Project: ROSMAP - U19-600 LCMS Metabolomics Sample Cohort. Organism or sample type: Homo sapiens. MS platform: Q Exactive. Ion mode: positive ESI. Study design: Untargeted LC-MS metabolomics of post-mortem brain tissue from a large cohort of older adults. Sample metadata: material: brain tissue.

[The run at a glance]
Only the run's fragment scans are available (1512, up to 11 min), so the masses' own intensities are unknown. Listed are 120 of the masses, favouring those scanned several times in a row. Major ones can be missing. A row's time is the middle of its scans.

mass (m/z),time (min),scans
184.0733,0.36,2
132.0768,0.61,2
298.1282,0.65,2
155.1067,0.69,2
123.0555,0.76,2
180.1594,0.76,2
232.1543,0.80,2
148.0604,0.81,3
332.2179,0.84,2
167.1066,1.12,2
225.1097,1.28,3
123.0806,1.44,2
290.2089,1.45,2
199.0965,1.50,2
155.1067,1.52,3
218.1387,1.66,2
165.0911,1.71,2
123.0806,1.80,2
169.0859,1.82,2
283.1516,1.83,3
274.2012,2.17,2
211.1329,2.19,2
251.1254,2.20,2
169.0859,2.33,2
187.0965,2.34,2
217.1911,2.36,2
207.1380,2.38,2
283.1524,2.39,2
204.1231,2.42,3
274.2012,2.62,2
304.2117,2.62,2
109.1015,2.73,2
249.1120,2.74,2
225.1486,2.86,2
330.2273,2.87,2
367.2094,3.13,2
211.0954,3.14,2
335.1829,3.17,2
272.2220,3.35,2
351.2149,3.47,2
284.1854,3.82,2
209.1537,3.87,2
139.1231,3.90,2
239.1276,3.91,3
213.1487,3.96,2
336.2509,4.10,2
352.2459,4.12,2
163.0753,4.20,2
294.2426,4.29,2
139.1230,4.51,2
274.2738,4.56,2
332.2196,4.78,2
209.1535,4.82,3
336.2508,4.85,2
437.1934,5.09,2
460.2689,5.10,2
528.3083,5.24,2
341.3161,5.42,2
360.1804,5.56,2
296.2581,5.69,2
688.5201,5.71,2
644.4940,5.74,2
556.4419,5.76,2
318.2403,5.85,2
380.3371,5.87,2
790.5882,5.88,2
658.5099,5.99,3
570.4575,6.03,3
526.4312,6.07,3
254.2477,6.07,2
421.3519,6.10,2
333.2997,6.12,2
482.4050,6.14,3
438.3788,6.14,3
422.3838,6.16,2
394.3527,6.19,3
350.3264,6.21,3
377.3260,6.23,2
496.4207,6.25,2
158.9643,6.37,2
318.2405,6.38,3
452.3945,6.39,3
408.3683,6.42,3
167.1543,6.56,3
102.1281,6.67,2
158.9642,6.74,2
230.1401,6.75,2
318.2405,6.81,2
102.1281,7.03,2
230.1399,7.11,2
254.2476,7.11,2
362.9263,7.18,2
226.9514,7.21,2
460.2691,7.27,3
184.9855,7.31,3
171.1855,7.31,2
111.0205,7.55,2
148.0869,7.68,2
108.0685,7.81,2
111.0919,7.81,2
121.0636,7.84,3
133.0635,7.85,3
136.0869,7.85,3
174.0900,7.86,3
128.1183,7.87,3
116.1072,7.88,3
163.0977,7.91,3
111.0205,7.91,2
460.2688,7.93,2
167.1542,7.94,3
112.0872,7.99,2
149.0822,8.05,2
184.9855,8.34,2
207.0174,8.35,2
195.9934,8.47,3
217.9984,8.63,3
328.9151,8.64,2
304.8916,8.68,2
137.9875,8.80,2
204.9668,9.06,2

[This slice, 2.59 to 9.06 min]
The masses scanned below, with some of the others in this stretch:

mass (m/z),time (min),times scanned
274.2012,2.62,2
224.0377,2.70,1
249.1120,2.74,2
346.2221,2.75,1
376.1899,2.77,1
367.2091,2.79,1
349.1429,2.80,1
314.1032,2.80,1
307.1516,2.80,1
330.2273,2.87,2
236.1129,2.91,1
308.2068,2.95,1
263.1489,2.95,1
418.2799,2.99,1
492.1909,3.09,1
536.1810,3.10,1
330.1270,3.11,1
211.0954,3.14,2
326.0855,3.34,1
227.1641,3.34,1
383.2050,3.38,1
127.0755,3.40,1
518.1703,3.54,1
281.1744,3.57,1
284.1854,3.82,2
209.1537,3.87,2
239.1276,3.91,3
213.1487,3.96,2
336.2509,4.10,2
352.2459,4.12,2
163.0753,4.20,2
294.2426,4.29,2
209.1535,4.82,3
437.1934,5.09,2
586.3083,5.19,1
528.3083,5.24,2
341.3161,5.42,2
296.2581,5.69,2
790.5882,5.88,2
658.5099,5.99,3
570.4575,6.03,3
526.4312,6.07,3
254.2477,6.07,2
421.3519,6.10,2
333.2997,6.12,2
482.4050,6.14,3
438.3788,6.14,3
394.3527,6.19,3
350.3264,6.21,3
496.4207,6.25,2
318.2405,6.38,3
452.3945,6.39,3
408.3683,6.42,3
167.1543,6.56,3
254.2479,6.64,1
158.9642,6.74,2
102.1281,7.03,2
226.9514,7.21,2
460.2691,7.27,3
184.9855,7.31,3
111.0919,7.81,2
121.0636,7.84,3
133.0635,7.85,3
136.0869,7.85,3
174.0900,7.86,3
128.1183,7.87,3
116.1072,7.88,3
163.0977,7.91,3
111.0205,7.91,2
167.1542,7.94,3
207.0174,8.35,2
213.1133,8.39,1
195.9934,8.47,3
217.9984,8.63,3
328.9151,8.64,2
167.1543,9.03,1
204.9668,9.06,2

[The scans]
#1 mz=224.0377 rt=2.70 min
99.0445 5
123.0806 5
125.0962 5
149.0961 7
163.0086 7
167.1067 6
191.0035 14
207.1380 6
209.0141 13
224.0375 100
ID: C10H10NO3S+; most likely C10H9NO3S as [M+H]+. No structure assigned.

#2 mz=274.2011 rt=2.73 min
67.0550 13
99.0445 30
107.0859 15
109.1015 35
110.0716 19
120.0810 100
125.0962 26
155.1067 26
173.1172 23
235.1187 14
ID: Fragment formulas: 173.1172 C9H17O3+, 155.1067 C9H15O2+, 125.0962 C8H13O+, 109.1015 C8H13+, 107.0859 C8H11+, 99.0445 C5H7O2+. Best ion formula, uncertain: C14H28NO4+.

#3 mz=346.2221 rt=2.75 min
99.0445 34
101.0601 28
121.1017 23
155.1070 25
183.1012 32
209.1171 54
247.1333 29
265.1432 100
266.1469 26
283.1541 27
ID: C17H32NO6+; most likely C17H28O6 as [M+NH4]+. No structure assigned.

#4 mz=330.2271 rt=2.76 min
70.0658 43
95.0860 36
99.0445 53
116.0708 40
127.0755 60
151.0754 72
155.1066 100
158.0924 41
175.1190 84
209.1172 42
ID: Ion formula C17H32NO5+; adduct and structure open. This scan alone may not settle the call.

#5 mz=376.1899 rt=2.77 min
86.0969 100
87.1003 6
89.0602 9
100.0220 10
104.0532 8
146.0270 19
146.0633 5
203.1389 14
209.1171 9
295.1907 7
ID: Peaks explained: 203.1389 C9H19N2O3+, 146.0270 C5H8NO2S+, 100.0220 C4H6NS+, 86.0969 C5H12N+. Best ion formula, uncertain: C16H30N3O5S+.

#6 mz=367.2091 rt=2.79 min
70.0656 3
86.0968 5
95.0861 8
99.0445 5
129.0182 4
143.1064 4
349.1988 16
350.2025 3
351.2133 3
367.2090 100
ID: Neutral losses: H2O to 349.1988. Small ions: 129.0182 C5H5O4+, 99.0445 C5H7O2+, 95.0861 C7H11+, 86.0968 C5H12N+, 70.0656 C4H8N+. Commonly read as 86.0968 (leucine or isoleucine immonium), 70.0656 (proline immonium), though other structures fit. Formula: undetermined. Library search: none.

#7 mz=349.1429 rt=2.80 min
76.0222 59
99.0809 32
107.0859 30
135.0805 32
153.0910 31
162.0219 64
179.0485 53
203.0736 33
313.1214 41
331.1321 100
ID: Neutral losses: H2O to 331.1321. Assigned ions: 331.1321 C14H23N2O5S+, 203.0736 C9H15O3S+, 179.0485 C5H11N2O3S+, 162.0219 C5H8NO3S+, 135.0805 C9H11O+, 76.0222 C2H6NS+. C14H25N2O6S+; most likely C14H24N2O6S as [M+H]+. No structure assigned. Class: Carboxylic acids and derivatives.
Structure candidates for C14H24N2O6S [M+H]+, most likely first: CCCCCC(=O)C(CC(=O)O)SCC(N)C(=O)NCC(=O)O (in silico) 0.10; none of these 0.90

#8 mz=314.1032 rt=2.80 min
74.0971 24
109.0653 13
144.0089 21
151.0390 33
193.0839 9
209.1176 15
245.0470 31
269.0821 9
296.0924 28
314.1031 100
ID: Neutral losses: H2O to 296.0924, CH3NO to 269.0821. C12H21NNaO5S+; most likely C12H21NO5S as [M+Na]+. No structure assigned. Class: Carboxylic acids and derivatives. This scan alone may not settle the call.

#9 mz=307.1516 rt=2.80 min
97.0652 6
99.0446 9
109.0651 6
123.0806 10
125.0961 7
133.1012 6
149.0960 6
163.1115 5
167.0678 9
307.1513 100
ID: Assigned product ions: 123.0806 C8H11O+, 99.0446 C5H7O2+. C15H24NaO5+; most likely C15H24O5 as [M+Na]+. No structure assigned.

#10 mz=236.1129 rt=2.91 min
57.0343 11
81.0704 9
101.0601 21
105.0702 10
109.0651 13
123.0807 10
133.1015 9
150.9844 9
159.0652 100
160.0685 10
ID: Assigned ions: 159.0652 C7H11O4+, 101.0601 C5H9O2+. Best ion formula, uncertain: C9H18NO6+.
Structure candidates for C9H14O6 [M+NH4]+, most likely first: triacetin, CC(=O)OCC(COC(C)=O)OC(C)=O 0.22; none of these 0.78

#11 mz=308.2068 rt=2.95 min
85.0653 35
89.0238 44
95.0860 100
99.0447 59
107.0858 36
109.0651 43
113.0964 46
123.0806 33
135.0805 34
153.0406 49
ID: Fragment formulas: 153.0406 C4H9O6+, 113.0964 C7H13O+, 109.0651 C7H9O+, 99.0447 C5H7O2+, 95.0860 C7H11+, 89.0238 C3H5O3+. Best ion formula, uncertain: C14H30NO6+.

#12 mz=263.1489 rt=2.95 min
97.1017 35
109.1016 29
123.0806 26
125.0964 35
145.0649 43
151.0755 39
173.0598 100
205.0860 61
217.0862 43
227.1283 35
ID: Neutral losses: 2 H2O to 227.1283. Fragment formulas: 151.0755 C9H11O2+, 145.0649 C10H9O+, 125.0964 C8H13O+. C12H23O6+; most likely C12H22O6 as [M+H]+. No structure assigned.

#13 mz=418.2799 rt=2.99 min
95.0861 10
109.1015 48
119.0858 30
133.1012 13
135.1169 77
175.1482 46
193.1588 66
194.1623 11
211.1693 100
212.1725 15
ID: Assigned ions: 211.1693 C13H23O2+, 135.1169 C10H15+. C21H40NO7+; most likely C21H36O7 as [M+NH4]+. No structure assigned.

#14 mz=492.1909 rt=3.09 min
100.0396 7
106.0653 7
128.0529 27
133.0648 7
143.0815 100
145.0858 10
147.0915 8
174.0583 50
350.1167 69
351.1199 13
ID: Fragment formulas: 350.1167 C16H20N3O4S+, 174.0583 C7H12NO2S+, 143.0815 C6H11N2O2+, 128.0529 C6H10NS+. Likely CCN1CCN(C(=O)NC(C(=O)NCC2NC(C(=O)O)C(C)(C)S2)c2ccccc2)C(=O)C1=O (C22H29N5O6S, [M+H]+). Class: Carboxylic acids and derivatives.
Structure candidates for C22H29N5O6S [M+H]+, most likely first: CCN1CCN(C(=O)NC(C(=O)NCC2NC(C(=O)O)C(C)(C)S2)c2ccccc2)C(=O)C1=O 0.74; none of these 0.26

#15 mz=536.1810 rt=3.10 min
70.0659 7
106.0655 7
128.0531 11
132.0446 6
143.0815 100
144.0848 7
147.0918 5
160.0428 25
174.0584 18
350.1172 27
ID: Fragment formulas: 350.1172 C16H20N3O4S+, 174.0584 C7H12NO2S+, 160.0428 C6H10NO2S+, 143.0815 C6H11N2O2+. Tentatively CCN1CCN(C(=O)NC(C(=O)NC(C(=O)O)C2NC(C(=O)O)C(C)(C)S2)c2ccccc2)C(=O)C1=O or a related isomer (C23H29N5O8S, [M+H]+). Class: Carboxylic acids and derivatives.

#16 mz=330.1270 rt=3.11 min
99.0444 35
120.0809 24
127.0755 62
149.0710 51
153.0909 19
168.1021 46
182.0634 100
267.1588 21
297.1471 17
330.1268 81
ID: Peaks explained: 182.0634 C9H12NOS+, 127.0755 C7H11O2+. Likely Ufiprazole, COc1ccc2nc(SCc3ncc(C)c(OC)c3C)[nH]c2c1 (C17H19N3O2S, [M+H]+). Class: Benzimidazoles.
Structure candidates for C17H19N3O2S [M+H]+, most likely first: Ufiprazole, COc1ccc2nc(SCc3ncc(C)c(OC)c3C)[nH]c2c1 0.76; COc1ccc2[nH]c(SCc3ncc(C)c(OC)c3C)cc2n1 0.04; COc1c(C)cnc(CSC2=Nc3nc(CO)ccc3C2)c1C 0.04; none of these 0.16

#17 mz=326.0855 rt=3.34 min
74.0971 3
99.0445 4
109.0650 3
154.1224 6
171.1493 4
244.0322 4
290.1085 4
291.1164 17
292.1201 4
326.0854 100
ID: Neutral losses: HCl to 290.1085. [M+H]+ of C18H13ClFN3: Midazolam, Cc1ncc2n1-c1ccc(Cl)cc1C(c1ccccc1F)=NC2.

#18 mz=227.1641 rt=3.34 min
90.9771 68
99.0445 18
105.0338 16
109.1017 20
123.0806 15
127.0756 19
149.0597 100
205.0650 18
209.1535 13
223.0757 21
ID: Neutral losses: H2O to 209.1535. Fragment formulas: 127.0756 C7H11O2+, 109.1017 C8H13+. C13H23O3+; most likely C13H22O3 as [M+H]+. No structure assigned. Some main peaks are unassigned, so the spectrum may be mixed.

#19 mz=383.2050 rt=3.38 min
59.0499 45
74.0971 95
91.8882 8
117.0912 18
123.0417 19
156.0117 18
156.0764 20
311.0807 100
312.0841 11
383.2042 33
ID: Small ions: 117.0912 C6H13O2+. Formula: undetermined. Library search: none.

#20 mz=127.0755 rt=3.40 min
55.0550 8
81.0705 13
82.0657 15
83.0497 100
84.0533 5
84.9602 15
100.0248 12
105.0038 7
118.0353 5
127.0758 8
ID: Neutral losses: CH2O2 to 81.0705. Best ion formula, uncertain: C7H11O2+. May be an in-source fragment.

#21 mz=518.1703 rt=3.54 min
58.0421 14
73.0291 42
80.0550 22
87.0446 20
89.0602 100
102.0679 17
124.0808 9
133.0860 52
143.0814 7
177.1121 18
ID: Small ions: 143.0814 C6H11N2O2+, 133.0860 C6H13O3+, 89.0602 C4H9O2+, 87.0446 C4H7O2+. Commonly read as 133.0860 (polyethylene glycol unit), 89.0602 (polyethylene glycol unit), though other structures fit. Formula: undetermined. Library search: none.

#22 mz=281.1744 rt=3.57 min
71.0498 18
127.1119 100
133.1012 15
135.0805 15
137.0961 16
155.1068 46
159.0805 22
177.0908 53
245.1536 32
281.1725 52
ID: Neutral losses: 2 H2O to 245.1536. Small ions: 155.1068 C9H15O2+, 137.0961 C9H13O+, 135.0805 C9H11O+, 133.1012 C10H13+, 127.1119 C8H15O+. Formula: undetermined. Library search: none.

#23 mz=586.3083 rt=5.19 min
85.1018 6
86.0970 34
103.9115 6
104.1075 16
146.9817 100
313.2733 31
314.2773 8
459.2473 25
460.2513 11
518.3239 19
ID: Small ions: 104.1075 C5H14NO+, 86.0970 C5H12N+, 85.1018 C6H13+. Commonly read as 104.1075 (choline), 86.0970 (leucine or isoleucine immonium), though other structures fit. Formula: undetermined. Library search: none.

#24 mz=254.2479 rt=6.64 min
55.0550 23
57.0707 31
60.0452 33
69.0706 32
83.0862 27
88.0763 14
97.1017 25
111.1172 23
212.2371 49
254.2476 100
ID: Neutral losses: C2H2O to 212.2371. Fragments: 212.2371 C14H30N+, 97.1017 C7H13+, 83.0862 C6H11+, 69.0706 C5H9+, 60.0452 C2H6NO+, 57.0707 C4H9+. C16H32NO+; most likely C16H31NO as [M+H]+. No structure assigned.

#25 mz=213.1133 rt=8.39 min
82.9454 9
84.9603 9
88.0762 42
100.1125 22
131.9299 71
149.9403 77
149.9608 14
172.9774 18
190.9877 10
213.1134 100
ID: Likely inorganic or metal-containing ion.

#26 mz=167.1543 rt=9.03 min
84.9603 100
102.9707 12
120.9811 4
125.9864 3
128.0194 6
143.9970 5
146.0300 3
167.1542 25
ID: Best ion formula, uncertain: C10H19N2+. This spectrum alone may not be enough to confirm it. Some main peaks are unassigned, so the spectrum may be mixed.

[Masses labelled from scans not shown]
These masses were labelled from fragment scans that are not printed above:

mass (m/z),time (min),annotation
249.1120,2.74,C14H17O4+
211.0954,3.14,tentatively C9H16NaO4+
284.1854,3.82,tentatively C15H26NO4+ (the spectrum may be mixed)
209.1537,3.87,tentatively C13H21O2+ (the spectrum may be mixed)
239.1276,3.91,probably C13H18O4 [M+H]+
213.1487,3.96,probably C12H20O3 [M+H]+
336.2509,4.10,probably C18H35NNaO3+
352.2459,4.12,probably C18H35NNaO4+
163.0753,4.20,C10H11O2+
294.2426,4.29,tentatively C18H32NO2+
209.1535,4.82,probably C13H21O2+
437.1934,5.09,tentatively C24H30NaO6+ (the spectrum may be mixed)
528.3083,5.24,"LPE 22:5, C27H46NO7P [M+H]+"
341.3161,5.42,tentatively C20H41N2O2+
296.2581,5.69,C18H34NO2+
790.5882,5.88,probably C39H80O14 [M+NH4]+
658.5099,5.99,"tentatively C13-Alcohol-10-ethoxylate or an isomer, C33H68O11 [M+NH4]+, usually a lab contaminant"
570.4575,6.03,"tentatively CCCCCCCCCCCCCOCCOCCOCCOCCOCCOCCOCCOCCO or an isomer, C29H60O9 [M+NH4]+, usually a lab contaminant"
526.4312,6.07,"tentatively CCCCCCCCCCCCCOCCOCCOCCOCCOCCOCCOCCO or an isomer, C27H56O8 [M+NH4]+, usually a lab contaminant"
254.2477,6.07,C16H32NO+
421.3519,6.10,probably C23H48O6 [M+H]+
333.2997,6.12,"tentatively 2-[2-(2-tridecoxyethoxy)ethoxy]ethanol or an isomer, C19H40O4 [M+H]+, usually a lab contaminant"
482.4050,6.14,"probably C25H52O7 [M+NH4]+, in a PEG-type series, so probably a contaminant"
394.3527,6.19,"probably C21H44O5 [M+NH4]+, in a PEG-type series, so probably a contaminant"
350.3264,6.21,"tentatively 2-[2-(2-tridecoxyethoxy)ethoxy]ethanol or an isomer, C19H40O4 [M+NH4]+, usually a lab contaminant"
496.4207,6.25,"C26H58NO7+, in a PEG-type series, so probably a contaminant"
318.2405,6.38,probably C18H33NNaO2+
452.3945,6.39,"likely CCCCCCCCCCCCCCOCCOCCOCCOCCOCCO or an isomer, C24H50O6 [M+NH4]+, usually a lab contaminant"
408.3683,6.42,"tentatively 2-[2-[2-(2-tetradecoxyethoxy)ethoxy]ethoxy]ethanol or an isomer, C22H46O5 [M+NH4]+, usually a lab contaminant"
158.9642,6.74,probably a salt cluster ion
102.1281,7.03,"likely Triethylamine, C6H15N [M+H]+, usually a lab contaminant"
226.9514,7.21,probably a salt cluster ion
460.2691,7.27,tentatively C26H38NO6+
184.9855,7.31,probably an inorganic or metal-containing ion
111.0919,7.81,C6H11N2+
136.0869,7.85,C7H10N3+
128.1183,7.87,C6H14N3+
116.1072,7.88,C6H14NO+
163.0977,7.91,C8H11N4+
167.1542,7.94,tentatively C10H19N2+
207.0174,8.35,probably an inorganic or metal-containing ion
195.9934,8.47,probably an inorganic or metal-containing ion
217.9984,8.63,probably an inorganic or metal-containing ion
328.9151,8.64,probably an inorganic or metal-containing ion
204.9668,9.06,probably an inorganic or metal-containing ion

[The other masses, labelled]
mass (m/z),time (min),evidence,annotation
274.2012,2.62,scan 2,tentatively C14H28NO4+
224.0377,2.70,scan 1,probably C10H9NO3S [M+H]+
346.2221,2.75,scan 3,probably C17H28O6 [M+NH4]+
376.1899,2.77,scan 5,tentatively C16H30N3O5S+
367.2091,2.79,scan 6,unknown
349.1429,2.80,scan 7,probably C14H24N2O6S [M+H]+
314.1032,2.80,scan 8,probably C12H21NO5S [M+Na]+
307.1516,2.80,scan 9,probably C15H24O5 [M+Na]+
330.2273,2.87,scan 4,probably C17H32NO5+
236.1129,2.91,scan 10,tentatively C9H18NO6+
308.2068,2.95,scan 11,tentatively C14H30NO6+
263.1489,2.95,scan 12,probably C12H22O6 [M+H]+
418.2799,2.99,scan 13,probably C21H36O7 [M+NH4]+
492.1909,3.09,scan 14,"likely CCN1CCN(C(=O)NC(C(=O)NCC2NC(C(=O)O)C(C)(C)S2)c2ccccc2)C(=O)C1=O, C22H29N5O6S [M+H]+"
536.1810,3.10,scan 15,"tentatively CCN1CCN(C(=O)NC(C(=O)NC(C(=O)O)C2NC(C(=O)O)C(C)(C)S2)c2ccccc2)C(=O)C1=O or an isomer, C23H29N5O8S [M+H]+"
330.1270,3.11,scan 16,"likely Ufiprazole, C17H19N3O2S [M+H]+"
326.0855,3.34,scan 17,"likely Midazolam, C18H13ClFN3 [M+H]+"
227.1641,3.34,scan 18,probably C13H22O3 [M+H]+ (the spectrum may be mixed)
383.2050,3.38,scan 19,unknown
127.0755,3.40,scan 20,tentatively C7H11O2+
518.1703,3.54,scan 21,unknown
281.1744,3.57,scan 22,unknown
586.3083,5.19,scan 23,unknown
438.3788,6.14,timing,probably [M+NH4]+ of the molecule that gives 421.3519 (C23H48O6)
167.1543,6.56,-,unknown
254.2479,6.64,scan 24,probably C16H31NO [M+H]+
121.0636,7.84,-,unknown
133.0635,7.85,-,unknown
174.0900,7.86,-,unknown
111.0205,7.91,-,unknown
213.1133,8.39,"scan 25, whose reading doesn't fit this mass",unknown
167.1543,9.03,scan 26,tentatively C10H19N2+ (the spectrum may be mixed)

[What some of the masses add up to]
- At 6.10 min, 2 masses probably come from one molecule, C23H48O6: 421.3519 [M+H]+ and 438.3788 [M+NH4]+.